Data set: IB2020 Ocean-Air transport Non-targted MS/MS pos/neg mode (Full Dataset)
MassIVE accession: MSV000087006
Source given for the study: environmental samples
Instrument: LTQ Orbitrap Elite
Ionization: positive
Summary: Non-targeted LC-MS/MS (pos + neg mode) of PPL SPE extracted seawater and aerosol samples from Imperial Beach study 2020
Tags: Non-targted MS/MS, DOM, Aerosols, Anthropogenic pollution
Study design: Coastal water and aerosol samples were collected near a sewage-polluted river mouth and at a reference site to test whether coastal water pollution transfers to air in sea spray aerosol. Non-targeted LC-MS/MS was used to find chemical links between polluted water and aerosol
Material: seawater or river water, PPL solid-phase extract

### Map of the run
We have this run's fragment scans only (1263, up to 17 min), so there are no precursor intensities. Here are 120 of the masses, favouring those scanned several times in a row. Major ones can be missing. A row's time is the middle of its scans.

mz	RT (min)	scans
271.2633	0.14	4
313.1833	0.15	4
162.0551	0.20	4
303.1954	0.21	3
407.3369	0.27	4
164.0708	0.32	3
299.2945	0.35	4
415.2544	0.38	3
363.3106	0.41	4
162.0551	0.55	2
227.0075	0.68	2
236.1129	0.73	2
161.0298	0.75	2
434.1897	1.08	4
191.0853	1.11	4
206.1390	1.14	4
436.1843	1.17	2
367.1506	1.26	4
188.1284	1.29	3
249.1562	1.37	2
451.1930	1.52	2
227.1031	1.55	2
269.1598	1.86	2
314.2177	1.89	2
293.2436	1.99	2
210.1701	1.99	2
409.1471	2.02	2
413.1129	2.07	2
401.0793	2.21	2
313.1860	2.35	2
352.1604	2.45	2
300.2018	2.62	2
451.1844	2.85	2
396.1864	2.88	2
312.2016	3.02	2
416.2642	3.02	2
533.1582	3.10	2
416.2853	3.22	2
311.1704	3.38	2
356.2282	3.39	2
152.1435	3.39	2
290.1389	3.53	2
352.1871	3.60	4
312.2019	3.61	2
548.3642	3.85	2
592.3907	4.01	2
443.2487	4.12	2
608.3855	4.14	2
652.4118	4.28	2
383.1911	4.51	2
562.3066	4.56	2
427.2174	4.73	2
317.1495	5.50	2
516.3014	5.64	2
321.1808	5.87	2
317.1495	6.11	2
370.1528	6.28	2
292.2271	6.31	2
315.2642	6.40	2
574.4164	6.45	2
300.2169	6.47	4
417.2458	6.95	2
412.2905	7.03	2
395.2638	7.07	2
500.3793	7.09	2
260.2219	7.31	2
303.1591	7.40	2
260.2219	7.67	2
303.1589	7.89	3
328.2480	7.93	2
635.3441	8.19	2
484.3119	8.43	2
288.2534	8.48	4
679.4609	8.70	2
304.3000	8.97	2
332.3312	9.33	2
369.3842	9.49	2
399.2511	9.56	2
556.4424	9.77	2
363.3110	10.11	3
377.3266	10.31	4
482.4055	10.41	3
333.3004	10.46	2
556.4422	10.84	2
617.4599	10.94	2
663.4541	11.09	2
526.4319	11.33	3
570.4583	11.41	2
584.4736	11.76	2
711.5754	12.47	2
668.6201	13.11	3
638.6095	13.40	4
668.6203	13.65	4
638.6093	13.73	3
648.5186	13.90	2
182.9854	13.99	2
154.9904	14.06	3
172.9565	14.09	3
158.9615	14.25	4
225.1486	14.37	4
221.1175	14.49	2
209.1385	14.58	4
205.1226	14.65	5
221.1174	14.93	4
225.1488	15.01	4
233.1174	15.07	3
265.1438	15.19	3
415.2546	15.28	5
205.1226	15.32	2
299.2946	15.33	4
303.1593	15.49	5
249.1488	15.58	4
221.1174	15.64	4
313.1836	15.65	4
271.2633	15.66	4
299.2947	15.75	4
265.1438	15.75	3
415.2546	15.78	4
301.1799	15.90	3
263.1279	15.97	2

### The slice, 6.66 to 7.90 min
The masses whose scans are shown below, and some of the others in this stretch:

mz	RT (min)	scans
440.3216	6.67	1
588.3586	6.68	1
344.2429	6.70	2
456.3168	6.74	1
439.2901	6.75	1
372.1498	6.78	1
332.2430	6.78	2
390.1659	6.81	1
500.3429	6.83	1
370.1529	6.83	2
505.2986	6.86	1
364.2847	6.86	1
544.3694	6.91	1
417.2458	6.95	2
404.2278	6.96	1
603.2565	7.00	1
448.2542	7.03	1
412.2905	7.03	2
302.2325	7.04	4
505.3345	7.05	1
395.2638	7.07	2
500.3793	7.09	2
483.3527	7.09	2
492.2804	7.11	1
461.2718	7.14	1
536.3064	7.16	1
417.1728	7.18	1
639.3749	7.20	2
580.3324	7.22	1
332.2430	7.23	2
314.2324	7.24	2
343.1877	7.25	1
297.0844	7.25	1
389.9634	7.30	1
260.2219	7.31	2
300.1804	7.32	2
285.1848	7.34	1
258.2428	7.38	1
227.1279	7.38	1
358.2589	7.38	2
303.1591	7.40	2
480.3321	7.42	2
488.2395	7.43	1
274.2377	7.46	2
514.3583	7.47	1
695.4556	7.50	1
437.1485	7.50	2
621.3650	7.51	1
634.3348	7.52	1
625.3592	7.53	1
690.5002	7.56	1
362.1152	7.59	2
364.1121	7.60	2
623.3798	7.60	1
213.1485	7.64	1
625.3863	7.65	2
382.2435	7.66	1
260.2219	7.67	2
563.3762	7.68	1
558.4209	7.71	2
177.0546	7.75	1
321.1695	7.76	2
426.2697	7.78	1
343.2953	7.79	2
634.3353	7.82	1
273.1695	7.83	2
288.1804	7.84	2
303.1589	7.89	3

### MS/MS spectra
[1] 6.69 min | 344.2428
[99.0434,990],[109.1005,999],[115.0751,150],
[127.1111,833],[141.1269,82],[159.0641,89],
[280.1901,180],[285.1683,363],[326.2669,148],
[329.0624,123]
Losses from the precursor: C3H9N to 285.1683. Ranked ion formulas (unconfirmed): C18H34NO5+, score 0.67. If C18H34NO5+: assigned ions: 285.1683 C15H25O5+, 280.1901 C16H26NO3+, 159.0641 C7H11O4+, 141.1269 C9H17O+, 127.1111 C8H15O+, 115.0751 C6H11O2+, 109.1005 C8H13+, 99.0434 C5H7O2+.

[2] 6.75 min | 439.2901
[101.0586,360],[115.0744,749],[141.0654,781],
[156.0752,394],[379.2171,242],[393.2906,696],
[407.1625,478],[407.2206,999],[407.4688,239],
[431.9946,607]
Best ion formula, uncertain: C21H43O9+. Another ion of the same compound would help confirm this.

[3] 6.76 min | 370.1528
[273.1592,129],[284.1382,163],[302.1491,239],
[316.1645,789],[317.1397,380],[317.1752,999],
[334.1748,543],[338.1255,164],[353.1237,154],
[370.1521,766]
Best ion formula, uncertain: C17H25ClN3O4+. (p = 0.65).
Peak formulas, by exact mass:
m/z 370.1521 C17H25ClN3O4+ precursor
m/z 353.1237 C17H22ClN2O4+
m/z 338.1255 C16H21ClN3O3+
m/z 334.1748 C17H24N3O4+
m/z 316.1645 C17H22N3O3+
m/z 284.1382 C16H18N3O2+
m/z 273.1592 C16H21N2O2+

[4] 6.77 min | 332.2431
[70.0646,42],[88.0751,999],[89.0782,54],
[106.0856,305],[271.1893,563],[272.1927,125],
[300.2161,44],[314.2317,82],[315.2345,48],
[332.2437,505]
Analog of Lauryl diethanolamide (CCCCCCCCCCCC(=O)N(CCO)CCO); mass difference +43.9898, +CO2. So [M+H]+ of C17H33NO5. Probably a carboxyl group added; the site is not known. Treat the relationship as a lead only.
Peak formulas, by exact mass:
m/z 332.2437 C17H34NO5+ precursor
m/z 314.2317 C17H32NO4+
m/z 271.1893 C15H27O4+
m/z 106.0856 C4H12NO2+
m/z 88.0751 C4H10NO+
m/z 70.0646 C4H8N+

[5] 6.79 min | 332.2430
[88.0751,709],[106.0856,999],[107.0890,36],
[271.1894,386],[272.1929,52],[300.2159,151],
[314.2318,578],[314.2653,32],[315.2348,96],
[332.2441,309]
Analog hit: Lauryl diethanolamide | CCCCCCCCCCCC(=O)N(CCO)CCO | [M+H]+ | delta +43.9898 | +CO2. Ion C17H34NO5+, neutral C17H33NO5. Most simply a carboxyl group added, position undetermined. The formula is firmer than the structure.
Peak formulas, by exact mass:
m/z 332.2441 C17H34NO5+ precursor
m/z 314.2318 C17H32NO4+
m/z 271.1894 C15H27O4+
m/z 106.0856 C4H12NO2+
m/z 88.0751 C4H10NO+

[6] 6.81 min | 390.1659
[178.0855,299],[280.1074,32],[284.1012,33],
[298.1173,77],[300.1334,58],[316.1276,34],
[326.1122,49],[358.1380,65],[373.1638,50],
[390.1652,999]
Best ion formula, uncertain: C19H24N3O6+. (p = 0.65).
Peak formulas, by exact mass:
m/z 390.1652 C19H24N3O6+ precursor
m/z 358.1380 C18H20N3O5+
m/z 326.1122 C17H16N3O4+
m/z 316.1276 C16H18N3O4+
m/z 300.1334 C16H18N3O3+
m/z 298.1173 C16H16N3O3+
m/z 284.1012 C15H14N3O3+
m/z 280.1074 C16H14N3O2+
m/z 178.0855 C10H12NO2+

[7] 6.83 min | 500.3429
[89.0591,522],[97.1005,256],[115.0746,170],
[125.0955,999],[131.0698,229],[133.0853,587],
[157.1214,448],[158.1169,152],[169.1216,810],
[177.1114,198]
C23H50NO10+; most likely C23H46O10 as [M+NH4]+. No structure assigned. (p = 0.96).
Ranked candidates for C23H46O10 [M+NH4]+:
COC(=O)CCCCCCCOCCOCCOCCOCCOCCOCCOCCO (in silico): 15%
other: 85%
Peak formulas, by exact mass:
m/z 177.1114 C8H17O4+
m/z 169.1216 C10H17O2+
m/z 158.1169 C8H16NO2+
m/z 157.1214 C9H17O2+
m/z 133.0853 C6H13O3+
m/z 131.0698 C6H11O3+
m/z 125.0955 C8H13O+
m/z 115.0746 C6H11O2+
m/z 97.1005 C7H13+
m/z 89.0591 C4H9O2+

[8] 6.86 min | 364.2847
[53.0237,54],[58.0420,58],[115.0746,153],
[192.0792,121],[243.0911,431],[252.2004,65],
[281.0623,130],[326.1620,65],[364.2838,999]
Ion formula C22H38NO3+; adduct and structure open. This scan alone may not settle the call.

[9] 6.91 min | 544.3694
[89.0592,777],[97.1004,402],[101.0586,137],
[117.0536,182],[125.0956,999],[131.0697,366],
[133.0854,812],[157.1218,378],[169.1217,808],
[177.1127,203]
C25H54NO11+; most likely C25H50O11 as [M+NH4]+. No structure assigned. (p = 0.97).
Ranked candidates for C25H50O11 [M+NH4]+:
COC(=O)CCCCCCCOCCOCCOCCOCCOCCOCCOCCOCCO (in silico): 13%
other: 87%
Peak formulas, by exact mass:
m/z 169.1217 C10H17O2+
m/z 157.1218 C9H17O2+
m/z 133.0854 C6H13O3+
m/z 131.0697 C6H11O3+
m/z 125.0956 C8H13O+
m/z 117.0536 C5H9O3+
m/z 101.0586 C5H9O2+
m/z 97.1004 C7H13+
m/z 89.0592 C4H9O2+

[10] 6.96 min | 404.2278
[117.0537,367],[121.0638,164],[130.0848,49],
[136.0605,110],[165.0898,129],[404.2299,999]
Ranked ion formulas (unconfirmed): C19H34NO8+, score 0.77. If C19H34NO8+: fragments: 165.0898 C10H13O2+, 121.0638 C8H9O+, 117.0537 C5H9O3+.

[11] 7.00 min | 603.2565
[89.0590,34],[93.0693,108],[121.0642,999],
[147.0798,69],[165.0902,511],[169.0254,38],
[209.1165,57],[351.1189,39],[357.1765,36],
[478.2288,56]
C28H44O12P+; most likely C28H43O12P as [M+H]+. No structure assigned. (p = 0.79).
Ranked candidates for C28H43O12P [M+H]+:
O=P(O)(OCCOCCOCCOCCOc1ccccc1)OCCOCCOCCOCCOc1ccccc1 (in silico): 19%
other: 81%
Peak formulas, by exact mass:
m/z 209.1165 C12H17O3+
m/z 165.0902 C10H13O2+
m/z 147.0798 C10H11O+
m/z 121.0642 C8H9O+
m/z 93.0693 C7H9+

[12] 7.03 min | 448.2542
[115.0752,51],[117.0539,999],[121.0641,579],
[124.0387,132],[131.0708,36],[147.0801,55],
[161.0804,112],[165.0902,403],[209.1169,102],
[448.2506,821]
Tentatively COC(=O)COCCOCCOCCOCCOCCOCCOc1ccccc1 (C21H34O9, [M+NH4]+). (p = 0.70).
Ranked candidates for C21H34O9 [M+NH4]+:
COC(=O)COCCOCCOCCOCCOCCOCCOc1ccccc1: 70%
other: 30%
Peak formulas, by exact mass:
m/z 448.2506 C21H38NO9+ precursor
m/z 209.1169 C12H17O3+
m/z 165.0902 C10H13O2+
m/z 161.0804 C7H13O4+
m/z 147.0801 C10H11O+
m/z 121.0641 C8H9O+
m/z 117.0539 C5H9O3+
m/z 115.0752 C6H11O2+

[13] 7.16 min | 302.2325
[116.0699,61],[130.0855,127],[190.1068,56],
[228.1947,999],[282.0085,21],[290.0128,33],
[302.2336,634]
Ion formula C16H32NO4+; adduct and structure open. (p = 1.00).
Peak formulas, by exact mass:
m/z 302.2336 C16H32NO4+ precursor
m/z 228.1947 C13H26NO2+
m/z 190.1068 C8H16NO4+
m/z 130.0855 C6H12NO2+
m/z 116.0699 C5H10NO2+

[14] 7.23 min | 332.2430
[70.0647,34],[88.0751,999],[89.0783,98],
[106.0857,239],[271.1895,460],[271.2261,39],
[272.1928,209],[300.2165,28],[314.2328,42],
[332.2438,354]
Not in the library, but it fragments like Lauryl diethanolamide (CCCCCCCCCCCC(=O)N(CCO)CCO) offset by +43.9898 = +CO2. Formula C17H33NO5, [M+H]+. Suggests a carboxyl group added. The scaffold is a hypothesis.
Peak formulas, by exact mass:
m/z 332.2438 C17H34NO5+ precursor
m/z 314.2328 C17H32NO4+
m/z 271.1895 C15H27O4+
m/z 106.0857 C4H12NO2+
m/z 88.0751 C4H10NO+
m/z 70.0647 C4H8N+

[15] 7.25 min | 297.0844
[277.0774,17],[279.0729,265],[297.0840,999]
Best structure, with high confidence: Flunixin, Cc1c(Nc2ncccc2C(=O)O)cccc1C(F)(F)F (C14H11F3N2O2, [M+H]+). (p = 0.96).
Ranked candidates for C14H11F3N2O2 [M+H]+:
Flunixin, Cc1c(Nc2ncccc2C(=O)O)cccc1C(F)(F)F: 96%
other: 4%
Peak formulas, by exact mass:
m/z 297.0840 C14H12F3N2O2+ precursor
m/z 279.0729 C14H10F3N2O+
m/z 277.0774 C14H11F2N2O2+

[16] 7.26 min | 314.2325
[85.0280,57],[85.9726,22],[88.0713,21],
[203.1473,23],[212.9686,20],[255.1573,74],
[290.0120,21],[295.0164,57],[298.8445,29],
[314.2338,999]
Losses from the precursor: C3H9N to 255.1573. Small ions: 85.0280 C4H5O2+.

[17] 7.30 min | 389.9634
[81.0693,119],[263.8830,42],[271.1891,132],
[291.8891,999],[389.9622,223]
Small ions: 81.0693 C6H9+. Ranked ion formulas (unconfirmed): C16H10BrClN3O2+, score 0.36.

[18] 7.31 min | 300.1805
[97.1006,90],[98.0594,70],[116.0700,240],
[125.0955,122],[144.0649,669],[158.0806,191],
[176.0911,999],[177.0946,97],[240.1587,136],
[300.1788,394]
Ion formula C15H26NO5+; adduct and structure open. (p = 0.99). Class: Carboxylic acids and derivatives.
Peak formulas, by exact mass:
m/z 300.1788 C15H26NO5+ precursor
m/z 240.1587 C13H22NO3+
m/z 176.0911 C7H14NO4+
m/z 158.0806 C7H12NO3+
m/z 144.0649 C6H10NO3+
m/z 125.0955 C8H13O+
m/z 116.0700 C5H10NO2+
m/z 98.0594 C5H8NO+
m/z 97.1006 C7H13+

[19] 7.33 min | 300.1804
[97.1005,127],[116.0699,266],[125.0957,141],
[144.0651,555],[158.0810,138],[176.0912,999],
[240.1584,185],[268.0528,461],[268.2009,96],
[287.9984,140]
Ion formula C15H26NO5+; adduct and structure open. (p = 0.99).
Peak formulas, by exact mass:
m/z 240.1584 C13H22NO3+
m/z 176.0912 C7H14NO4+
m/z 158.0810 C7H12NO3+
m/z 144.0651 C6H10NO3+
m/z 125.0957 C8H13O+
m/z 116.0699 C5H10NO2+
m/z 97.1005 C7H13+

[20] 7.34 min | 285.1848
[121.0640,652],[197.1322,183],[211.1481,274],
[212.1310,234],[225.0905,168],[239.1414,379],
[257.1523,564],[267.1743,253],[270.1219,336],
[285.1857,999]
Ion formula C19H25O2+; adduct and structure open. (p = 1.00).
Ranked candidates for C19H24O2 [M+H]+:
Androsta-1,4-Dien-3,17-Dione, CC12C=CC(=O)C=C1CCC1C2CCC2(C)C(=O)CCC12: 14%
CC12CCC3C(CCC4=CC(=O)C=CC43C)C1CC(=O)C2: 7%
other: 79%
Peak formulas, by exact mass:
m/z 285.1857 C19H25O2+ precursor
m/z 267.1743 C19H23O+
m/z 257.1523 C17H21O2+
m/z 239.1414 C17H19O+
m/z 211.1481 C16H19+
m/z 197.1322 C15H17+
m/z 121.0640 C8H9O+

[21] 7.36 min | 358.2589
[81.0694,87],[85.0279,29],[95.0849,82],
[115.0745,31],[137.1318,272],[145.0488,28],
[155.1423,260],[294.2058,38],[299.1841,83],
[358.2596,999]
Losses from the precursor: C3H9N to 299.1841. Ranked ion formulas (unconfirmed): C19H36NO5+, score 0.83. If C19H36NO5+: assigned product ions: 299.1841 C16H27O5+, 294.2058 C17H28NO3+, 155.1423 C10H19O+, 145.0488 C6H9O4+, 137.1318 C10H17+, 115.0745 C6H11O2+, 95.0849 C7H11+, 85.0279 C4H5O2+, 81.0694 C6H9+.

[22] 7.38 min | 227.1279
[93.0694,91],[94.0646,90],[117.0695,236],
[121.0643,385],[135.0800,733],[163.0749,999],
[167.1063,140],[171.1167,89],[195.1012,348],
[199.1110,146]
C12H19O4+; most likely C12H18O4 as [M+H]+. No structure assigned. (p = 0.90).
Ranked candidates for C12H18O4 [M+H]+:
dimethyl deca-2,4-dienedioate, COC(=O)C=CC=CCCCCC(=O)OC: 12%
COC(=O)C1=COC(OC)C2C(C)CCC12: 8%
other: 80%
Peak formulas, by exact mass:
m/z 195.1012 C11H15O3+
m/z 167.1063 C10H15O2+
m/z 163.0749 C10H11O2+
m/z 135.0800 C9H11O+
m/z 121.0643 C8H9O+
m/z 117.0695 C9H9+
m/z 93.0694 C7H9+

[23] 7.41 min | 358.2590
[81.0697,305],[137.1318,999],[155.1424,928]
Ion formula C19H36NO5+; adduct and structure open. (p = 0.91).
Peak formulas, by exact mass:
m/z 155.1424 C10H19O+
m/z 137.1318 C10H17+
m/z 81.0697 C6H9+

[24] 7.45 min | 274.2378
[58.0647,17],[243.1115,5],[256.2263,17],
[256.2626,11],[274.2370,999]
Ion formula C15H32NO3+; adduct and structure open. (p = 0.97).
Peak formulas, by exact mass:
m/z 274.2370 C15H32NO3+ precursor
m/z 256.2263 C15H30NO2+
m/z 58.0647 C3H8N+

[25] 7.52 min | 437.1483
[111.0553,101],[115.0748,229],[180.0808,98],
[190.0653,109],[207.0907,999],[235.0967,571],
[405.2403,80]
Best structure, with high confidence: Losartan carboxylic acid, CCCCc1nc(Cl)c(C(=O)O)n1Cc1ccc(-c2ccccc2-c2nn[nH]n2)cc1 (C22H21ClN6O2, [M+H]+). (p = 0.94).
Ranked candidates for C22H21ClN6O2 [M+H]+:
Losartan carboxylic acid, CCCCc1nc(Cl)c(C(=O)O)n1Cc1ccc(-c2ccccc2-c2nn[nH]n2)cc1: 94%
other: 6%
Peak formulas, by exact mass:
m/z 235.0967 C14H11N4+
m/z 207.0907 C14H11N2+
m/z 190.0653 C14H8N+
m/z 180.0808 C13H10N+
m/z 115.0748 C6H11O2+
m/z 111.0553 C5H7N2O+

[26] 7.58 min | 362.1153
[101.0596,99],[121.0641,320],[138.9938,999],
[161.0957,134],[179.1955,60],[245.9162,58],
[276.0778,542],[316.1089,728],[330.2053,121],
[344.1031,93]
Putatively bezafibrate (C19H20ClNO4, [M+H]+): CC(C)(Oc1ccc(CCNC(=O)c2ccc(Cl)cc2)cc1)C(=O)O Regioisomers cannot be ruled out by MS2.
Peak formulas, by exact mass:
m/z 344.1031 C19H19ClNO3+
m/z 316.1089 C18H19ClNO2+
m/z 276.0778 C15H15ClNO2+
m/z 161.0957 C11H13O+
m/z 138.9938 C7H4ClO+
m/z 121.0641 C8H9O+

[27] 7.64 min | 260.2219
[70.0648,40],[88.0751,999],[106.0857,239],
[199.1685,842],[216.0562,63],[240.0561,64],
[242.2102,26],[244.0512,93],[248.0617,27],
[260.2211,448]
C14H30NO3+; most likely C14H29NO3 as [M+H]+. No structure assigned. (p = 1.00).
Peak formulas, by exact mass:
m/z 260.2211 C14H30NO3+ precursor
m/z 199.1685 C12H23O2+
m/z 106.0857 C4H12NO2+
m/z 88.0751 C4H10NO+

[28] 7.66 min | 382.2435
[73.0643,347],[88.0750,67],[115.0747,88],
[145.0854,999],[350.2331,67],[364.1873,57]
Ranked ion formulas (unconfirmed): C17H36NO8+, score 0.74. If C17H36NO8+: assigned product ions: 145.0854 C7H13O3+, 115.0747 C6H11O2+, 73.0643 C4H9O+.

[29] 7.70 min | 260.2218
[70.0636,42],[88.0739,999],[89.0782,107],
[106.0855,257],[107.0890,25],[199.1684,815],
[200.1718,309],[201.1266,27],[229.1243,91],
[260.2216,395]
Ion formula C14H30NO3+; adduct and structure open. This scan alone may not settle the call.

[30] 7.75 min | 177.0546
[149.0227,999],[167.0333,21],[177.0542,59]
Ion formula C10H9O3+; adduct and structure open. (p = 0.94).
Peak formulas, by exact mass:
m/z 177.0542 C10H9O3+ precursor
m/z 149.0227 C8H5O3+

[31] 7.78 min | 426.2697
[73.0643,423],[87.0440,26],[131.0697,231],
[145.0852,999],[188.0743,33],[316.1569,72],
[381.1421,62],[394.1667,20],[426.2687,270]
Ranked ion formulas (unconfirmed): C19H40NO9+, score 0.62. If right, neutral C19H36O9, [M+NH4]+. If C19H40NO9+: fragment formulas: 145.0852 C7H13O3+, 131.0697 C6H11O3+, 73.0643 C4H9O+.

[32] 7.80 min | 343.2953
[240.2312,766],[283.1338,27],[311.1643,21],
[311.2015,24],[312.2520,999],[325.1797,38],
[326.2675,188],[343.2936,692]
Ion formula C19H39N2O3+; adduct and structure open. (p = 0.99).
Peak formulas, by exact mass:
m/z 343.2936 C19H39N2O3+ precursor
m/z 326.2675 C19H36NO3+
m/z 312.2520 C18H34NO3+
m/z 240.2312 C15H30NO+

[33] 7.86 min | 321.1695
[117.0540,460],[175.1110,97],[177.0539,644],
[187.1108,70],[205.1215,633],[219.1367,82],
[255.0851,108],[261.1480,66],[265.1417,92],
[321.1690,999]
Ion formula C18H25O5+; adduct and structure open. (p = 0.93).
Peak formulas, by exact mass:
m/z 321.1690 C18H25O5+ precursor
m/z 265.1417 C15H21O4+
m/z 261.1480 C16H21O3+
m/z 219.1367 C14H19O2+
m/z 205.1215 C13H17O2+
m/z 187.1108 C13H15O+
m/z 177.0539 C10H9O3+
m/z 175.1110 C12H15O+
m/z 117.0540 C5H9O3+

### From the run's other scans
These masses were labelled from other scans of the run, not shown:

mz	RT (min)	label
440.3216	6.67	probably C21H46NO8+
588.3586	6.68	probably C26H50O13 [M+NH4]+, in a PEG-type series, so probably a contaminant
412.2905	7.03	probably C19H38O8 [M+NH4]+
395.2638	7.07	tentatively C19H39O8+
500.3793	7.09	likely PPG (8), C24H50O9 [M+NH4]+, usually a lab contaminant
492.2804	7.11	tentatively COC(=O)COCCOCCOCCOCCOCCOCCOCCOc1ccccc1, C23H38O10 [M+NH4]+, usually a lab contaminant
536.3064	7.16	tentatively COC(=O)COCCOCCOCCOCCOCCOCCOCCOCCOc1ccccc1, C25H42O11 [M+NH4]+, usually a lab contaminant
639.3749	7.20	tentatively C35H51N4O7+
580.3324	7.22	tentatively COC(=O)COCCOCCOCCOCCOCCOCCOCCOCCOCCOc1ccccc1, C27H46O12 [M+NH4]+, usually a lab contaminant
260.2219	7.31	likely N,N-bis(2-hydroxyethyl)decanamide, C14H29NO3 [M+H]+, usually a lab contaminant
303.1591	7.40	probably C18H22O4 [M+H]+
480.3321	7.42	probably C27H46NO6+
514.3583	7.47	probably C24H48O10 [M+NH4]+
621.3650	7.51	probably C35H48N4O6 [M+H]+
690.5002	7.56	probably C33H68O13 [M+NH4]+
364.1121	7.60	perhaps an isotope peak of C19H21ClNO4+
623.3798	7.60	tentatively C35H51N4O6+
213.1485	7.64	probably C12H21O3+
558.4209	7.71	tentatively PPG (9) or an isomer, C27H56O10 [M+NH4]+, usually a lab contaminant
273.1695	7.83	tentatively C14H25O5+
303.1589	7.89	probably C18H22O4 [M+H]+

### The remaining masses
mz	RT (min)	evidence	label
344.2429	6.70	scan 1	not assigned
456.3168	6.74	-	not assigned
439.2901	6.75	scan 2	tentatively C21H43O9+
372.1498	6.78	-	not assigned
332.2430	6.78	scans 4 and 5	probably C17H33NO5 [M+H]+
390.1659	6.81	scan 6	tentatively C19H24N3O6+
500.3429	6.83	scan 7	probably C23H46O10 [M+NH4]+
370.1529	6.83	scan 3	tentatively C17H25ClN3O4+
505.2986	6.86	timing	probably [M+Na]+ of the molecule that gives 500.3429 (C23H46O10)
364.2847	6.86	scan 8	probably C22H38NO3+
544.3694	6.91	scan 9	probably C25H50O11 [M+NH4]+
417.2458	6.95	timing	probably [M+Na]+ of the molecule that gives 412.2905 (C19H38O8)
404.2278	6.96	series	likely an ethoxylated polymer, one of a series with steps of C2H4O
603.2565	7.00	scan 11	probably C28H43O12P [M+H]+
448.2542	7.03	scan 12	tentatively COC(=O)COCCOCCOCCOCCOCCOCCOc1ccccc1, C21H34O9 [M+NH4]+, usually a lab contaminant
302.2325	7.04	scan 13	C16H32NO4+
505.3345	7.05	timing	probably [M+Na]+ of the molecule that gives 500.3793 (likely PPG (8)), usually a lab contaminant
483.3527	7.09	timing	probably [M+H]+ of the molecule that gives 500.3793 (likely PPG (8)), usually a lab contaminant
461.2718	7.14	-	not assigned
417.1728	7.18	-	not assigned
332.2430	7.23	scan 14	probably C17H33NO5 [M+H]+
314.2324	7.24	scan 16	not assigned
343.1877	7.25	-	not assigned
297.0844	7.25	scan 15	Flunixin, C14H11F3N2O2 [M+H]+
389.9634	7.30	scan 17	not assigned
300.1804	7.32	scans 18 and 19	C15H26NO5+
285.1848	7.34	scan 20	C19H25O2+
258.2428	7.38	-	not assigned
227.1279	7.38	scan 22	probably C12H18O4 [M+H]+
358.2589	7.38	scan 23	C19H36NO5+
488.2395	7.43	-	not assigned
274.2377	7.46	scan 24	C15H32NO3+
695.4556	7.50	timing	probably [M+Na]+ of the molecule that gives 690.5002 (C33H68O13)
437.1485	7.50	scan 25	Losartan carboxylic acid, C22H21ClN6O2 [M+H]+
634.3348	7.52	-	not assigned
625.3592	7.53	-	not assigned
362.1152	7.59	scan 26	putatively bezafibrate, C19H20ClNO4 [M+H]+
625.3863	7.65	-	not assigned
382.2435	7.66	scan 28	not assigned
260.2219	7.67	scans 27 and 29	probably C14H29NO3 [M+H]+
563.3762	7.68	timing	probably [M+Na]+ of the molecule that gives 558.4209 (tentatively PPG (9) or an isomer), usually a lab contaminant
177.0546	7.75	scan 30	C10H9O3+
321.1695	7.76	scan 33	C18H25O5+
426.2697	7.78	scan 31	not assigned
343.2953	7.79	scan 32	C19H39N2O3+
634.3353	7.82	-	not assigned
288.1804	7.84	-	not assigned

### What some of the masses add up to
- At 6.83 min, 2 masses probably come from one molecule, C23H46O10: 500.3429 [M+NH4]+ and 505.2986 [M+Na]+.
- At 7.03 min, 2 masses probably come from one molecule, C19H38O8: 412.2905 [M+NH4]+ and 417.2458 [M+Na]+.
- At 7.09 min, 3 masses probably come from one molecule, likely PPG (8) (C24H50O9), usually a lab contaminant: 500.3793 [M+NH4]+, 483.3527 [M+H]+ and 505.3345 [M+Na]+.
- At 7.56 min, 2 masses probably come from one molecule, C33H68O13: 690.5002 [M+NH4]+ and 695.4556 [M+Na]+.
- At 7.71 min, 2 masses probably come from one molecule, tentatively PPG (9) or an isomer (C27H56O10), usually a lab contaminant: 558.4209 [M+NH4]+ and 563.3762 [M+Na]+.